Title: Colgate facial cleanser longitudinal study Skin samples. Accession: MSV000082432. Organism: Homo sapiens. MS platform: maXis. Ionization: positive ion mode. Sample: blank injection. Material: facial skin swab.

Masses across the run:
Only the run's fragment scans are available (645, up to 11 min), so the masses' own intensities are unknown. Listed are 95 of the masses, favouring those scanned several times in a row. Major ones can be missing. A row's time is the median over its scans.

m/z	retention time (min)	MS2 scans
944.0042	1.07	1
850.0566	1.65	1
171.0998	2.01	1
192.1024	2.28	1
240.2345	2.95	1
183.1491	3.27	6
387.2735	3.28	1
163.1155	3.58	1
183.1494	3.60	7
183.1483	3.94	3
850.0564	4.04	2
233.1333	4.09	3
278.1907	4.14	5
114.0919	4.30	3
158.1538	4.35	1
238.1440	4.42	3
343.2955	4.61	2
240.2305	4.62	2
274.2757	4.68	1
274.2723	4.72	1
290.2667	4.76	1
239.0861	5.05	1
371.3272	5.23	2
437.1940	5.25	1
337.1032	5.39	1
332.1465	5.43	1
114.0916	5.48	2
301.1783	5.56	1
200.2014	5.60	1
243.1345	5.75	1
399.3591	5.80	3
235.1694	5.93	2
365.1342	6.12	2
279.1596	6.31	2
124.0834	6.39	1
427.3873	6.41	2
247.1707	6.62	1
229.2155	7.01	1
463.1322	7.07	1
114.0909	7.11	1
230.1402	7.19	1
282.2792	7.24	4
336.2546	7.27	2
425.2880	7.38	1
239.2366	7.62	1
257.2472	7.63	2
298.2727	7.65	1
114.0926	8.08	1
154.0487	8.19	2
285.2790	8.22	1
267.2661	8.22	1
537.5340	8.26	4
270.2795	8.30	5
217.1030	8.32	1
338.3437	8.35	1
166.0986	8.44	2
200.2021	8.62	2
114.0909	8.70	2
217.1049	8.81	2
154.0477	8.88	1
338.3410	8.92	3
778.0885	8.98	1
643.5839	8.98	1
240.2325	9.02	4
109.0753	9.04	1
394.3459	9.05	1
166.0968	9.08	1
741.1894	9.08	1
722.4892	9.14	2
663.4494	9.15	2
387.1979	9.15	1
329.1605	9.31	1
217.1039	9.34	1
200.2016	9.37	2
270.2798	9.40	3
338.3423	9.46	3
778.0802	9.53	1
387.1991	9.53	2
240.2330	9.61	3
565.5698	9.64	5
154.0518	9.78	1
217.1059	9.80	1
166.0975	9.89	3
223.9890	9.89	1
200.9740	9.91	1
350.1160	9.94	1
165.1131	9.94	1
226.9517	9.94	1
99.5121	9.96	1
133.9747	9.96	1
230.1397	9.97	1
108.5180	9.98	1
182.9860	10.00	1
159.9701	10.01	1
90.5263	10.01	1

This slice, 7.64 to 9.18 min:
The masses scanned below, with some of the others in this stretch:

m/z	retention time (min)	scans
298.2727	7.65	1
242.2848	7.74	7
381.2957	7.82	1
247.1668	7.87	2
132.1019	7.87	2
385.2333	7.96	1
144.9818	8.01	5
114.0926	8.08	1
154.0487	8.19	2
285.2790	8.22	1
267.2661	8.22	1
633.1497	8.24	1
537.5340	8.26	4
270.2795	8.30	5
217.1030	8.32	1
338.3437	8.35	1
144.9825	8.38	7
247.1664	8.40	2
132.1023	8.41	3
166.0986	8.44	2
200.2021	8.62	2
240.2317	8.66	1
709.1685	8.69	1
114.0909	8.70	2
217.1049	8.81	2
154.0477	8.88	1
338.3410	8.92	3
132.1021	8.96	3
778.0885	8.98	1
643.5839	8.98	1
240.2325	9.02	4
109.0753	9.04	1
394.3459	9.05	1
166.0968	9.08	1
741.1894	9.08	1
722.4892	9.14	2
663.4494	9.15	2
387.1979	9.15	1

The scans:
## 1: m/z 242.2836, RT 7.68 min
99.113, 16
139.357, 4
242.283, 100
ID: Tentative composition C16H36N+. A better scan would help confirm this.

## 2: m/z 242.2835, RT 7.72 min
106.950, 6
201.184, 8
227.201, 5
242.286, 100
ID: Ion formula C16H36N+; adduct and structure open.

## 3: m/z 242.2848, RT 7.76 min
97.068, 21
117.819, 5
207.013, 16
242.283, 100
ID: Ion formula C16H36N+; adduct and structure open. A better scan would help confirm this.

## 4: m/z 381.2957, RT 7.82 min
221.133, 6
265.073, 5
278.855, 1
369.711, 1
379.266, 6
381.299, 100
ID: Ion formula C21H42NaO4+; adduct and structure open. Another ion of the same compound would help confirm this.

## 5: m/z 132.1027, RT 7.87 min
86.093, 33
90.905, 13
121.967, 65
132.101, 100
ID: Tentative composition C6H14NO2+. A better scan would help confirm this. Some main peaks are unassigned, so the spectrum may be mixed.

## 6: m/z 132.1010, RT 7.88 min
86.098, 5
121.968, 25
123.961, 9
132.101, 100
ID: Ion formula C6H14NO2+; adduct and structure open. A better scan would help confirm this.

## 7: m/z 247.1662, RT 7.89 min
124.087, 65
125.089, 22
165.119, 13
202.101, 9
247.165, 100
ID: Ion formula C12H19N6+; adduct and structure open. A better scan would help confirm this. (p = 0.96).
Annotated peaks: m/z 124.087 C6H10N3+; m/z 247.165 precursor

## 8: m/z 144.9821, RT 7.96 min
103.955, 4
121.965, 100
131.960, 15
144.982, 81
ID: Reads as inorganic or metal-containing ion. (p = 0.80)

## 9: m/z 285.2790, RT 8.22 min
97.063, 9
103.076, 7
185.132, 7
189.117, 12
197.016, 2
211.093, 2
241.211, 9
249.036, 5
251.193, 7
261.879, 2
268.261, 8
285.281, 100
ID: Tentative composition C18H37O2+.

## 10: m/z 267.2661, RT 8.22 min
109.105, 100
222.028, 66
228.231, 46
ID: Ion formula C18H35O+; adduct and structure open. A better scan would help confirm this.

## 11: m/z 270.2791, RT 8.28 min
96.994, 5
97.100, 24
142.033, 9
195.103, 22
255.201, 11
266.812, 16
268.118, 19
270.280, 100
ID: Tentative composition C17H36NO+.

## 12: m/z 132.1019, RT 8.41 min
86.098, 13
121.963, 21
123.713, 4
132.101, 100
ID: Tentative composition C6H14NO2+. A better scan would help confirm this.

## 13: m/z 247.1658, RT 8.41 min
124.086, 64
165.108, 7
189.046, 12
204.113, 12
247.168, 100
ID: Ion formula C12H19N6+; adduct and structure open. A better scan would help confirm this. (p = 0.94).
Annotated peaks: m/z 124.086 C6H10N3+; m/z 247.168 precursor

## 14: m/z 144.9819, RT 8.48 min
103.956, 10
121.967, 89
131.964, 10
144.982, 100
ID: Tentative composition C5H2N2NaS+. A better scan would help confirm this. Some main peaks are unassigned, so the spectrum may be mixed.

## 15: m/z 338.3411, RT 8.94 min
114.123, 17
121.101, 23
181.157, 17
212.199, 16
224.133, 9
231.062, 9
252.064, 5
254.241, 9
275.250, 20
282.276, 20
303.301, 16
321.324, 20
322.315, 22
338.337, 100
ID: By mass alone: 121.101 C9H13+.

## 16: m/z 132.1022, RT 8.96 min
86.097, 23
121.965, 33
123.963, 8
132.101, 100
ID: Likely formula C6H13NO2 ([M+H]+, ion C6H14NO2+).

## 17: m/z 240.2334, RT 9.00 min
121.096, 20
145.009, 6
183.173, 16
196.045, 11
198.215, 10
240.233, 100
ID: Tentative composition C15H30NO+. A better scan would help confirm this.

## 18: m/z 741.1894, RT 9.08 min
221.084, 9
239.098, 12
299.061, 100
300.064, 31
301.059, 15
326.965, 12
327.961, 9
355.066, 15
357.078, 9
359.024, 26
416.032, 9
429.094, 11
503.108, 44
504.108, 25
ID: Reads as siloxane background ion. (p = 0.95)

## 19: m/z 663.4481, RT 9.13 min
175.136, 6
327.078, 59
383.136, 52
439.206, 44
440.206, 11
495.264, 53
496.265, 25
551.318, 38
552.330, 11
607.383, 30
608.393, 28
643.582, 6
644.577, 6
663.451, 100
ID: Ion formula C42H64O4P+; adduct and structure open. A better scan would help confirm this.

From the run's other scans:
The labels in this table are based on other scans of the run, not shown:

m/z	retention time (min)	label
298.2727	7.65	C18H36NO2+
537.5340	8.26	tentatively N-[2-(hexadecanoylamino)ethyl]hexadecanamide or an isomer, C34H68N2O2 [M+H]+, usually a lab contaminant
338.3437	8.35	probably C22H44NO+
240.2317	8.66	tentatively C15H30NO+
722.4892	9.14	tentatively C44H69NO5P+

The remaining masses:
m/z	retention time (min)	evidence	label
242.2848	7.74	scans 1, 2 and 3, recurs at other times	tentatively C16H36N+ (perhaps background, or a peak's tail)
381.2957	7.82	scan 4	probably C21H42NaO4+
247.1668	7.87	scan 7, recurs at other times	probably C12H19N6+ (perhaps background, or a peak's tail)
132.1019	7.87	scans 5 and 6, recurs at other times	tentatively C6H14NO2+ (the spectrum may be mixed) (perhaps background, or a peak's tail)
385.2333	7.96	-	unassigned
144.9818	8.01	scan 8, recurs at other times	probably an inorganic or metal-containing ion (perhaps background, or a peak's tail)
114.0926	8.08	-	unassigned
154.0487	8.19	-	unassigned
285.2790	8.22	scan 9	tentatively C18H37O2+
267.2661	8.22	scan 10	probably C18H35O+
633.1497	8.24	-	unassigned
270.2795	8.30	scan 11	tentatively C17H36NO+
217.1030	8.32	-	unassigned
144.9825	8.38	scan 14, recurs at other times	tentatively C5H2N2NaS+ (the spectrum may be mixed) (perhaps background, or a peak's tail)
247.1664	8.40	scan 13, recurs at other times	probably C12H19N6+ (perhaps background, or a peak's tail)
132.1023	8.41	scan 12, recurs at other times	tentatively C6H14NO2+ (perhaps background, or a peak's tail)
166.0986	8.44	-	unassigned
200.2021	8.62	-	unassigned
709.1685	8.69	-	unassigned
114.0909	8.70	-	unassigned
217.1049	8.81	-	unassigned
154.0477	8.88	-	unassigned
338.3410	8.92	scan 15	unassigned
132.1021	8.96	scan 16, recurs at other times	probably C6H13NO2 [M+H]+ (perhaps background, or a peak's tail)
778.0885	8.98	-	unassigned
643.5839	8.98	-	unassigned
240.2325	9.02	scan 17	tentatively C15H30NO+
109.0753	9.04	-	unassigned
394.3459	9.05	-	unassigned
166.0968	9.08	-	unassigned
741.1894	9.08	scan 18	probably a siloxane background ion
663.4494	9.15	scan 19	probably C42H64O4P+
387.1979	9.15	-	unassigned